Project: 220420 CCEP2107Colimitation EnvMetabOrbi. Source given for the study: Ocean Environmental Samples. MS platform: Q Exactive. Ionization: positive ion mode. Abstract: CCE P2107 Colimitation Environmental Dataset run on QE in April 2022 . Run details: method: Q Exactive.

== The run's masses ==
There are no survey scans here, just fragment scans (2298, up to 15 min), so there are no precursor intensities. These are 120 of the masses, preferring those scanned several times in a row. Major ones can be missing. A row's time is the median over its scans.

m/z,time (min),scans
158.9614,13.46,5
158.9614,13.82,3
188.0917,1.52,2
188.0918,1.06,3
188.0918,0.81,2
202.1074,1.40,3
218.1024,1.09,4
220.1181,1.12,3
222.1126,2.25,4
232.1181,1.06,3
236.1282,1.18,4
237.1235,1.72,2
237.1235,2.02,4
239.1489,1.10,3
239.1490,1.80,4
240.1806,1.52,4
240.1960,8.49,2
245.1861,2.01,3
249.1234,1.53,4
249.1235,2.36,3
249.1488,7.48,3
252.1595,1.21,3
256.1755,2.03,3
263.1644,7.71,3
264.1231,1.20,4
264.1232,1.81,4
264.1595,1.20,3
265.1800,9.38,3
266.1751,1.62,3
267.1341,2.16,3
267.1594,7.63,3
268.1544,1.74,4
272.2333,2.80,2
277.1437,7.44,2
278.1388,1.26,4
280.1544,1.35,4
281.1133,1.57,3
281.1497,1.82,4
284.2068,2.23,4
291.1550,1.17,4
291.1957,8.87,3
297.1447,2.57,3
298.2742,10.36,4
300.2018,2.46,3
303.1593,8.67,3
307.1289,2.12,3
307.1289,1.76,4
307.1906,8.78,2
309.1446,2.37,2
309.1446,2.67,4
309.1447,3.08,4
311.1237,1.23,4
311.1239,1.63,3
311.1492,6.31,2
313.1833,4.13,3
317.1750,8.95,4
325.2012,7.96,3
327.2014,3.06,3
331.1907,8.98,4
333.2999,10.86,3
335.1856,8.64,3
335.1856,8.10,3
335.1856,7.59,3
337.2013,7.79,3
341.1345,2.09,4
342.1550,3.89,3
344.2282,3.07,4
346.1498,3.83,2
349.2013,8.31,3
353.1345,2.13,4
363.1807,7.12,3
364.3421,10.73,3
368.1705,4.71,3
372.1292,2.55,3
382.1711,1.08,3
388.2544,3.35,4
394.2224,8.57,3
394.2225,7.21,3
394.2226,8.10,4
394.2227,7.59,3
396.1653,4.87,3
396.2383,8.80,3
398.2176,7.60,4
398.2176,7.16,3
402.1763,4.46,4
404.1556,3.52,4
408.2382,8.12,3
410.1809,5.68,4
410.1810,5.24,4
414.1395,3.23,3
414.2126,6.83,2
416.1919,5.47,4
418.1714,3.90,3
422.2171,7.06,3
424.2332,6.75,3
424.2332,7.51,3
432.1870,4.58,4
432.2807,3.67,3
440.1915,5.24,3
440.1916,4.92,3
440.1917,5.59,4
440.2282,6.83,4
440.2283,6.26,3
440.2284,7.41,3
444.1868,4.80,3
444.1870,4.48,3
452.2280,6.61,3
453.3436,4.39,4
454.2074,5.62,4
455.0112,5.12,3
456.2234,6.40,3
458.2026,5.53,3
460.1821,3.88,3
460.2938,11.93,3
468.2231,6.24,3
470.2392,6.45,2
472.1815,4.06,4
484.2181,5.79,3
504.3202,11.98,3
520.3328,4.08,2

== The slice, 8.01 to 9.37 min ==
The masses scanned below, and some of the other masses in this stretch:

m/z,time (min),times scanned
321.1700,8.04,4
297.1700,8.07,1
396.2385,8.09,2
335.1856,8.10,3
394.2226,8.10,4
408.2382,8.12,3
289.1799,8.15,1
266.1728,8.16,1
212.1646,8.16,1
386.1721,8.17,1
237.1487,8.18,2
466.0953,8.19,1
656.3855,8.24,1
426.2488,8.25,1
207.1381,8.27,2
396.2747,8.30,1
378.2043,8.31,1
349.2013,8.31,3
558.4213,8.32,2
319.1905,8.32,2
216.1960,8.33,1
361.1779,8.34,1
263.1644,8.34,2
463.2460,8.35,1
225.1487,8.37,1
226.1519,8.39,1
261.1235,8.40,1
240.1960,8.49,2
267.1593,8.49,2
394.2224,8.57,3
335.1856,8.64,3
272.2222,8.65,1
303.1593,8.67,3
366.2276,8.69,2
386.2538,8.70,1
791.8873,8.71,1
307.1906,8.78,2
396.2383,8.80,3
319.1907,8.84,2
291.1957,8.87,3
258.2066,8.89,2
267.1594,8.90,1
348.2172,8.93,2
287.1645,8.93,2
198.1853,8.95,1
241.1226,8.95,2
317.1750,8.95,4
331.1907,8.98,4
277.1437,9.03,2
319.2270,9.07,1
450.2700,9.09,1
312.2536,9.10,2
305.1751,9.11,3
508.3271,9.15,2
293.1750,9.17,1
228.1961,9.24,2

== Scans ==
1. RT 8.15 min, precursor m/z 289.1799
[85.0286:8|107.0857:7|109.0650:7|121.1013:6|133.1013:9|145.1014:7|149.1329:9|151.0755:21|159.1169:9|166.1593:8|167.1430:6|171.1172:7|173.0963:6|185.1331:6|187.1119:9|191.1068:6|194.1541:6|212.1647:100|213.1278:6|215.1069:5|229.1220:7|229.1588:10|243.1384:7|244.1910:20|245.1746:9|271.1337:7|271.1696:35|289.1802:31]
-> Composition C18H25O3+; not identified further. Much of the strong signal is not assigned to this ion.

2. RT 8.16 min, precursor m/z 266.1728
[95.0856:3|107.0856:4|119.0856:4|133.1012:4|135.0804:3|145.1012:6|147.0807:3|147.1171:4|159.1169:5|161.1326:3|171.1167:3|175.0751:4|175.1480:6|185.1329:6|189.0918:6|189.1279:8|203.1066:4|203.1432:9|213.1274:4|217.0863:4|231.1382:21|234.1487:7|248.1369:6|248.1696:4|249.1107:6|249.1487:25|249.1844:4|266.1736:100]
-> Composition C13H25NNaO3+; not identified further. This ion alone may not settle the call.

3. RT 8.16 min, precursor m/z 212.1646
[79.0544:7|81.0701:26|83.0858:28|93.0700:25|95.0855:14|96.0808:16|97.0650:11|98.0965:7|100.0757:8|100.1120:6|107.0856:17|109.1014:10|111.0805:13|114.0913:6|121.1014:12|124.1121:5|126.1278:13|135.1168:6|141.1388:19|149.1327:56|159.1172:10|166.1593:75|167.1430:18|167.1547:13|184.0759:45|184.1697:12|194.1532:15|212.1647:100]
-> Mass differences fit H2O to 194.1532, CO to 184.1697, CH3NO to 167.1430, CH2O2 to 166.1593. Small ions: 167.1547 C10H19N2+, 167.1430 C11H19O+, 166.1593 C11H20N+, 149.1327 C11H17+, 141.1388 C8H17N2+, 135.1168 C10H15+, 126.1278 C8H16N+, 124.1121 C8H14N+, 114.0913 C6H12NO+, 111.0805 C7H11O+, 109.1014 C8H13+, 107.0856 C8H11+, 100.1120 C6H14N+, 100.0757 C5H10NO+, 98.0965 C6H12N+, 97.0650 C6H9O+, 96.0808 C6H10N+, 95.0855 C7H11+, 93.0700 C7H9+, 83.0858 C6H11+, 81.0701 C6H9+, 79.0544 C6H7+. No formula scored well. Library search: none.

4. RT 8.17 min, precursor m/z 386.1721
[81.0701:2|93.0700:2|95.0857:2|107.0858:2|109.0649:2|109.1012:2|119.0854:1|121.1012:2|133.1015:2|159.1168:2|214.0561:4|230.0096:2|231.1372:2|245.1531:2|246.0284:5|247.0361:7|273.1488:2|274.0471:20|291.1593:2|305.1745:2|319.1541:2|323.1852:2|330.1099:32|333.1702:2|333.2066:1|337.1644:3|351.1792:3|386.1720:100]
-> Mass differences fit C4H8 to 330.1099. Small ions: 159.1168 C12H15+, 109.0649 C7H9O+, 107.0858 C8H11+, 95.0857 C7H11+, 93.0700 C7H9+, 81.0701 C6H9+. No formula scored well. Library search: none.

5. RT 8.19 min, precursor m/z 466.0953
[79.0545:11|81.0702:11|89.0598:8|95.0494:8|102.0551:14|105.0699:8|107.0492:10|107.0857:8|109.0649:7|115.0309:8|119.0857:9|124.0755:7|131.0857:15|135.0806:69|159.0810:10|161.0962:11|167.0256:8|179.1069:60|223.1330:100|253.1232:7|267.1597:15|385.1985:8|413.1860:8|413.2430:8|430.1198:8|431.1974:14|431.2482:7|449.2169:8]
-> Ranked ion formulas (unconfirmed): C13H25NO15P+ 0.69. If C13H25NO15P+: fragment formulas: 223.1330 C13H19O3+, 179.1069 C11H15O2+, 161.0962 C11H13O+, 159.0810 C11H11O+, 135.0806 C9H11O+, 131.0857 C10H11+, 124.0755 C7H10NO+, 119.0857 C9H11+, 109.0649 C7H9O+, 107.0857 C8H11+, 107.0492 C7H7O+, 105.0699 C8H9+, 102.0551 C4H8NO2+, 95.0494 C6H7O+, 89.0598 C4H9O2+, 81.0702 C6H9+, 79.0545 C6H7+. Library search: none.

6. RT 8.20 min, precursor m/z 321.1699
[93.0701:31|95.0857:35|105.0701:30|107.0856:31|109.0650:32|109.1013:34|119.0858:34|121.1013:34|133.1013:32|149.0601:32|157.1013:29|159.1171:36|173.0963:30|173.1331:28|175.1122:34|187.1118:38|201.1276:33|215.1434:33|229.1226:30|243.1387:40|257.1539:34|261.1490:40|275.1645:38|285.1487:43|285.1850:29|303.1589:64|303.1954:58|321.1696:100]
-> C18H25O5+; most likely C18H24O5 as [M+H]+. No structure assigned. Confidence 0.84.
Assigned peaks: m/z 321.1696 C18H25O5+ (precursor); m/z 303.1589 C18H23O4+ (H2O lost); m/z 285.1487 C18H21O3+ (2 H2O lost); m/z 275.1645 C17H23O3+ (CH2O2 lost); m/z 261.1490 C16H21O3+ (C2H4O2 lost); m/z 257.1539 C17H21O2+ (CH2O2 + H2O lost); m/z 243.1387 C16H19O2+ (C2H6O3 lost); m/z 229.1226 C15H17O2+ (C3H8O3 lost); m/z 215.1434 C15H19O+; m/z 201.1276 C14H17O+; m/z 187.1118 C13H15O+; m/z 175.1122 C12H15O+; m/z 173.1331 C13H17+; m/z 173.0963 C12H13O+; m/z 159.1171 C12H15+; m/z 157.1013 C12H13+; m/z 149.0601 C9H9O2+; m/z 119.0858 C9H11+; m/z 109.1013 C8H13+; m/z 109.0650 C7H9O+; m/z 107.0856 C8H11+; m/z 105.0701 C8H9+; m/z 95.0857 C7H11+; m/z 93.0701 C7H9+

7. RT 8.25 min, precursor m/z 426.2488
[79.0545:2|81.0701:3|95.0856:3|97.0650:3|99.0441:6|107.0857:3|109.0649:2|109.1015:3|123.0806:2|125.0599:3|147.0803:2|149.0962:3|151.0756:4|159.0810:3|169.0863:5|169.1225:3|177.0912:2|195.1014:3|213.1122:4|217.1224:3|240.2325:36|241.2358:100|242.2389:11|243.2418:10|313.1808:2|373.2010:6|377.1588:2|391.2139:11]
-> Composition C22H36NO7+; not identified further. A better scan would help confirm this.

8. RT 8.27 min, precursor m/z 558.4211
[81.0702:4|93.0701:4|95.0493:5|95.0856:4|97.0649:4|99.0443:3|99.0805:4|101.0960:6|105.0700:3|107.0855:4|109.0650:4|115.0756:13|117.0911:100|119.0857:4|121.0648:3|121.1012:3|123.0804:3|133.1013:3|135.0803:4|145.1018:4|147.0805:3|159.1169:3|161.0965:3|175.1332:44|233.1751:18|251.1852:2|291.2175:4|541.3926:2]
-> [M+NH4]+ of C27H56O10; best candidate, uncertain: PPG (9), CC(O)COC(C)COC(C)COC(C)COC(C)COC(C)COC(C)COC(C)COC(C)CO. Confidence 0.64. Likely class: Organooxygen compounds.
Assigned peaks: m/z 233.1751 C12H25O4+; m/z 175.1332 C9H19O3+; m/z 145.1018 C11H13+; m/z 135.0803 C9H11O+; m/z 117.0911 C6H13O2+; m/z 115.0756 C6H11O2+; m/z 107.0855 C8H11+; m/z 101.0960 C6H13O+; m/z 99.0805 C6H11O+; m/z 95.0856 C7H11+; m/z 95.0493 C6H7O+; m/z 93.0701 C7H9+
Structure candidates for C27H56O10 [M+NH4]+, most likely first: PPG (9), CC(O)COC(C)COC(C)COC(C)COC(C)COC(C)COC(C)COC(C)COC(C)CO, p=0.64; other, p=0.36

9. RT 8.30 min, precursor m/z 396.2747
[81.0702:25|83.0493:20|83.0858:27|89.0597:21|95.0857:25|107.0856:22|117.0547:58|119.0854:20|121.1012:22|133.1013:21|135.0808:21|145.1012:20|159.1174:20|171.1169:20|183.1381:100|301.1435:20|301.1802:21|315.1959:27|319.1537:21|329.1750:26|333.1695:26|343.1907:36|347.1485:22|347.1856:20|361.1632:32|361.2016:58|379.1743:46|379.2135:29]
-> C22H38NO5+; most likely C22H34O5 as [M+NH4]+. No structure assigned. Confidence 0.80.
Assigned peaks: m/z 315.1959 C20H27O3+; m/z 301.1802 C19H25O3+; m/z 183.1381 C11H19O2+; m/z 171.1169 C13H15+; m/z 159.1174 C12H15+; m/z 145.1012 C11H13+; m/z 135.0808 C9H11O+; m/z 119.0854 C9H11+; m/z 117.0547 C5H9O3+; m/z 107.0856 C8H11+; m/z 95.0857 C7H11+; m/z 83.0858 C6H11+; m/z 83.0493 C5H7O+; m/z 81.0702 C6H9+

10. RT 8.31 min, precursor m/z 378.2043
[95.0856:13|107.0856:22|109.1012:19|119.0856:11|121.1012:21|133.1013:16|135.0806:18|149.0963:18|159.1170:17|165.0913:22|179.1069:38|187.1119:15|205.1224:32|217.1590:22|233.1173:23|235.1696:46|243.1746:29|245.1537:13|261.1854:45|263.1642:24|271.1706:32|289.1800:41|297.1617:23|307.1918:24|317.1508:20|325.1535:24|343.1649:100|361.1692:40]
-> Tentative composition C18H33ClNO5+. Confidence 0.76.
Assigned peaks: m/z 317.1508 C16H26ClO4+ (C2H7NO lost); m/z 297.1617 C17H26ClO2+; m/z 263.1642 C16H23O3+; m/z 261.1854 C17H25O2+; m/z 245.1537 C16H21O2+; m/z 243.1746 C17H23O+; m/z 235.1696 C15H23O2+; m/z 217.1590 C15H21O+; m/z 205.1224 C13H17O2+; m/z 187.1119 C13H15O+; m/z 179.1069 C11H15O2+; m/z 165.0913 C10H13O2+; m/z 159.1170 C12H15+; m/z 149.0963 C10H13O+; m/z 135.0806 C9H11O+; m/z 119.0856 C9H11+; m/z 109.1012 C8H13+; m/z 107.0856 C8H11+; m/z 95.0856 C7H11+

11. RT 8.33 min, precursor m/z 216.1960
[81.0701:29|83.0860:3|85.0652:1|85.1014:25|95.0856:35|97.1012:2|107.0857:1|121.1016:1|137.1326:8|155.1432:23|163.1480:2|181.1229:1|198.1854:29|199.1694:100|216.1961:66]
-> [M+H]+ of C12H25NO2; a weak lead is NAE 10:0, CCCCCCCCCC(=O)NCCO or something close to it. Confidence 0.50. Likely class: Organonitrogen compounds.
Assigned peaks: m/z 216.1961 C12H26NO2+ (precursor); m/z 199.1694 C12H23O2+ (NH3 lost); m/z 198.1854 C12H24NO+ (H2O lost); m/z 155.1432 C10H19O+ (C2H7NO lost); m/z 137.1326 C10H17+; m/z 95.0856 C7H11+; m/z 85.1014 C6H13+; m/z 81.0701 C6H9+
Structure candidates for C12H25NO2 [M+H]+, most likely first: NAE 10:0, CCCCCCCCCC(=O)NCCO, p=0.39; 2-aminoethyl decanoate, CCCCCCCCCC(=O)OCCN, p=0.07; other, p=0.54

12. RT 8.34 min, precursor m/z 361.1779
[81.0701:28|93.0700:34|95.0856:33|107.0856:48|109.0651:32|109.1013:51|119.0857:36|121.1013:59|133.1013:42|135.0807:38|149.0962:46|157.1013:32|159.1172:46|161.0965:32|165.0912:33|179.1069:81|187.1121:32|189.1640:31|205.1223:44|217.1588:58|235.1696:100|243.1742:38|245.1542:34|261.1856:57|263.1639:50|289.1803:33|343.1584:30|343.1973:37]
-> Tentative composition C18H30ClO5+. This ion alone may not settle the call. Confidence 0.68.
Assigned peaks: m/z 289.1803 C18H25O3+; m/z 263.1639 C16H23O3+; m/z 261.1856 C17H25O2+; m/z 245.1542 C16H21O2+; m/z 243.1742 C17H23O+; m/z 235.1696 C15H23O2+; m/z 217.1588 C15H21O+; m/z 189.1640 C14H21+; m/z 187.1121 C13H15O+; m/z 179.1069 C11H15O2+; m/z 165.0912 C10H13O2+; m/z 161.0965 C11H13O+; m/z 159.1172 C12H15+; m/z 157.1013 C12H13+; m/z 149.0962 C10H13O+; m/z 135.0807 C9H11O+; m/z 119.0857 C9H11+; m/z 109.1013 C8H13+; m/z 109.0651 C7H9O+; m/z 107.0856 C8H11+; m/z 95.0856 C7H11+; m/z 93.0700 C7H9+; m/z 81.0701 C6H9+

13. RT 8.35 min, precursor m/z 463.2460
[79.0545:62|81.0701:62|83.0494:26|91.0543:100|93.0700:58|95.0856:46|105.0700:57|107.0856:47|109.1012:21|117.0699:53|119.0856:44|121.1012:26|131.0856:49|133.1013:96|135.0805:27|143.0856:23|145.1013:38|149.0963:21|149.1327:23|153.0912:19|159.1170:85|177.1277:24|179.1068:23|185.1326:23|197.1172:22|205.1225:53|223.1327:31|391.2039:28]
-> Ranked ion formulas (unconfirmed): C22H40O8P+ 0.82; C27H36NaO5+ 0.09. The first would be C22H39O8P as [M+H]+. If C22H40O8P+: assigned ions: 391.2039 C22H32O4P+, 223.1327 C13H19O3+, 205.1225 C13H17O2+, 197.1172 C11H17O3+, 185.1326 C14H17+, 179.1068 C11H15O2+, 177.1277 C12H17O+, 159.1170 C12H15+, 153.0912 C9H13O2+, 149.1327 C11H17+, 149.0963 C10H13O+, 145.1013 C11H13+, 143.0856 C11H11+, 135.0805 C9H11O+, 131.0856 C10H11+, 119.0856 C9H11+, 117.0699 C9H9+, 109.1012 C8H13+, 107.0856 C8H11+, 105.0700 C8H9+, 95.0856 C7H11+, 93.0700 C7H9+, 91.0543 C7H7+, 83.0494 C5H7O+, 81.0701 C6H9+, 79.0545 C6H7+. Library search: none.

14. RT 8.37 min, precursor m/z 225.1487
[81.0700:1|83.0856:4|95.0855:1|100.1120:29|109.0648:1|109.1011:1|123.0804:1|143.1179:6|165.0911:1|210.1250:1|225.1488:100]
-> Composition C13H21O3+; not identified further. A better scan would help confirm this.

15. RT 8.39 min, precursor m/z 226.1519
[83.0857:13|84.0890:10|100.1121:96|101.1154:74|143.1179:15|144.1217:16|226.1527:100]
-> Composition C13H21O3+; not identified further. The selected precursor is its M+1 isotope peak.

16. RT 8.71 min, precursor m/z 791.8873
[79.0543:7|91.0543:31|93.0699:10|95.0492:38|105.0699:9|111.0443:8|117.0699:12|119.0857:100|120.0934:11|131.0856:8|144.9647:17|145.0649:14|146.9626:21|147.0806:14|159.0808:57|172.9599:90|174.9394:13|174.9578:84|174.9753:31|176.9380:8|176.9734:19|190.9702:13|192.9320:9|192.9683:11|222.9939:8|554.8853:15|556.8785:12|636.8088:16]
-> Small ions: 131.0856 C10H11+, 119.0857 C9H11+, 117.0699 C9H9+, 111.0443 C6H7O2+, 105.0699 C8H9+, 95.0492 C6H7O+, 93.0699 C7H9+, 91.0543 C7H7+, 79.0543 C6H7+. No formula scored well. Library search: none.

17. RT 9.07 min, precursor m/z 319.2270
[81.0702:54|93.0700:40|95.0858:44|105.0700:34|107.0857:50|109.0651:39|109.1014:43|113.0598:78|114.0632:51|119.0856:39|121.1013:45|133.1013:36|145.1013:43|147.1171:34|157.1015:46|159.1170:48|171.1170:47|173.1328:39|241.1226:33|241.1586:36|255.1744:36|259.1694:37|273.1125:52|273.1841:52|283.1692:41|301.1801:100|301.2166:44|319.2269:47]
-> C20H31O3+; most likely C20H30O3 as [M+H]+. No structure assigned. Confidence 0.83.
Assigned peaks: m/z 319.2269 C20H31O3+ (precursor); m/z 301.2166 C20H29O2+ (H2O lost); m/z 259.1694 C17H23O2+ (C3H8O lost); m/z 255.1744 C18H23O+; m/z 241.1586 C17H21O+; m/z 173.1328 C13H17+; m/z 171.1170 C13H15+; m/z 159.1170 C12H15+; m/z 157.1015 C12H13+; m/z 147.1171 C11H15+; m/z 145.1013 C11H13+; m/z 119.0856 C9H11+; m/z 113.0598 C6H9O2+; m/z 109.1014 C8H13+; m/z 109.0651 C7H9O+; m/z 107.0857 C8H11+; m/z 105.0700 C8H9+; m/z 95.0858 C7H11+; m/z 93.0700 C7H9+; m/z 81.0702 C6H9+

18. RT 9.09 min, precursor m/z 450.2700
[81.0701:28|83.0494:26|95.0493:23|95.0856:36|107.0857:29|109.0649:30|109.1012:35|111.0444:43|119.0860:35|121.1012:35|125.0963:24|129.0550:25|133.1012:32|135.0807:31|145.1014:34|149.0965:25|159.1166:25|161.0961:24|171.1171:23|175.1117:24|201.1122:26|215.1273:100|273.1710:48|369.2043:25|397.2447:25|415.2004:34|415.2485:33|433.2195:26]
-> Tentative composition C21H40NO9+. Confidence 0.57.
Assigned peaks: m/z 397.2447 C18H37O9+ (C3H3N lost); m/z 215.1273 C11H19O4+; m/z 201.1122 C10H17O4+; m/z 175.1117 C12H15O+; m/z 171.1171 C13H15+; m/z 161.0961 C11H13O+; m/z 159.1166 C12H15+; m/z 149.0965 C10H13O+; m/z 145.1014 C11H13+; m/z 135.0807 C9H11O+; m/z 129.0550 C6H9O3+; m/z 125.0963 C8H13O+; m/z 119.0860 C9H11+; m/z 111.0444 C6H7O2+; m/z 109.1012 C8H13+; m/z 109.0649 C7H9O+; m/z 107.0857 C8H11+; m/z 95.0856 C7H11+; m/z 95.0493 C6H7O+; m/z 83.0494 C5H7O+; m/z 81.0701 C6H9+

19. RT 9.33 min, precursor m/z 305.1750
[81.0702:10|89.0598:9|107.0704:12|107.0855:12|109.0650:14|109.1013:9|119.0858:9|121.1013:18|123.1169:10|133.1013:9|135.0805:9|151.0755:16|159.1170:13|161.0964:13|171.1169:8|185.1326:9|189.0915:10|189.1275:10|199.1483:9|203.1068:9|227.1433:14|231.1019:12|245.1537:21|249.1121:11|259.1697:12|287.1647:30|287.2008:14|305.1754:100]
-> Composition C18H25O4+; not identified further. Confidence 1.00.
Assigned peaks: m/z 305.1754 C18H25O4+ (precursor); m/z 287.1647 C18H23O3+ (H2O lost); m/z 259.1697 C17H23O2+ (CH2O2 lost); m/z 249.1121 C14H17O4+ (C4H8 lost); m/z 245.1537 C16H21O2+ (C2H4O2 lost); m/z 231.1019 C14H15O3+ (C4H10O lost); m/z 227.1433 C16H19O+ (C2H6O3 lost); m/z 203.1068 C13H15O2+; m/z 199.1483 C15H19+; m/z 189.1275 C13H17O+; m/z 189.0915 C12H13O2+; m/z 185.1326 C14H17+; m/z 171.1169 C13H15+; m/z 161.0964 C11H13O+; m/z 159.1170 C12H15+; m/z 151.0755 C9H11O2+; m/z 135.0805 C9H11O+; m/z 123.1169 C9H15+; m/z 119.0858 C9H11+; m/z 109.1013 C8H13+; m/z 109.0650 C7H9O+; m/z 107.0855 C8H11+; m/z 107.0704 C4H11O3+; m/z 81.0702 C6H9+

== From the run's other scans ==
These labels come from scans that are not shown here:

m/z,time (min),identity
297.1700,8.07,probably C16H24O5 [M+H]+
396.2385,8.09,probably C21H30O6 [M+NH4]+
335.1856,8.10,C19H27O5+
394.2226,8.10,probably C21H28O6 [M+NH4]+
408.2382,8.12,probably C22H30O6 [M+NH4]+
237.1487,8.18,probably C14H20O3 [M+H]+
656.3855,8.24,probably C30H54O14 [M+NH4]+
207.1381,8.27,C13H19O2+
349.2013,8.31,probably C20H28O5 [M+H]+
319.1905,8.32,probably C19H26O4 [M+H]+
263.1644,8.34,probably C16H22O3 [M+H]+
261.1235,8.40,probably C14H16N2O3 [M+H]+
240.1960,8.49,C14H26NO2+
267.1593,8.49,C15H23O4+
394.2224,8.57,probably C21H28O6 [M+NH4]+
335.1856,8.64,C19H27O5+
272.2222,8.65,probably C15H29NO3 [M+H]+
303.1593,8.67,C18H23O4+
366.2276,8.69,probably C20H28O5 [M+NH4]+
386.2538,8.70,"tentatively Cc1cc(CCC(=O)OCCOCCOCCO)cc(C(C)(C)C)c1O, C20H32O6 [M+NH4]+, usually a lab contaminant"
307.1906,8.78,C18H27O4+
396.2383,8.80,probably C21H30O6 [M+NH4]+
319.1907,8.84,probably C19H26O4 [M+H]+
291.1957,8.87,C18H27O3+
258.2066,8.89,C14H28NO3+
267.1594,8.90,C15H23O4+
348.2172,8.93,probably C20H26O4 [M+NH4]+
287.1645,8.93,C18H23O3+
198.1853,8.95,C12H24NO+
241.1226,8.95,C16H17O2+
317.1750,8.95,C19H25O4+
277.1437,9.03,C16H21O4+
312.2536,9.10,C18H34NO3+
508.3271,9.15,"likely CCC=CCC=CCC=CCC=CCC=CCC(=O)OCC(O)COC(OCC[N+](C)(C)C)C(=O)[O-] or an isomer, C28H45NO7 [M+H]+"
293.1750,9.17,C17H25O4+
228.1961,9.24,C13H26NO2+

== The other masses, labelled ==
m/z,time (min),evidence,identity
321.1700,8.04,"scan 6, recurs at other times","probably C18H24O5 [M+H]+ (perhaps background, or a peak's tail)"
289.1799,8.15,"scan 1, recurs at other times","probably C18H25O3+ (the spectrum may be mixed) (perhaps background, or a peak's tail)"
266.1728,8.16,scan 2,probably C13H25NNaO3+
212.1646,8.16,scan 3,unassigned
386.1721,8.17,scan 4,unassigned
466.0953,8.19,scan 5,unassigned
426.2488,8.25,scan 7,probably C22H36NO7+
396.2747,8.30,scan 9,probably C22H34O5 [M+NH4]+
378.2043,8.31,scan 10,tentatively C18H33ClNO5+
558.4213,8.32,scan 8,"tentatively PPG (9), C27H56O10 [M+NH4]+, usually a lab contaminant"
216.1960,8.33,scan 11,"tentatively NAE 10:0 or an isomer, C12H25NO2 [M+H]+"
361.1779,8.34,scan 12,tentatively C18H30ClO5+
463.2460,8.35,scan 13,unassigned
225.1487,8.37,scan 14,probably C13H21O3+
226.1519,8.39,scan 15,perhaps an isotope peak of C13H21O3+
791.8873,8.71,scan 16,unassigned
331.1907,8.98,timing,probably [M+H]+ of the molecule that gives 348.2172 (C20H26O4)
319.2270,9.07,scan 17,probably C20H30O3 [M+H]+
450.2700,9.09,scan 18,tentatively C21H40NO9+
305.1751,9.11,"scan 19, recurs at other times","C18H25O4+ (perhaps background, or a peak's tail)"

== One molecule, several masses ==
- At 8.93 min, 2 masses probably come from one molecule, C20H26O4: 348.2172 [M+NH4]+ and 331.1907 [M+H]+.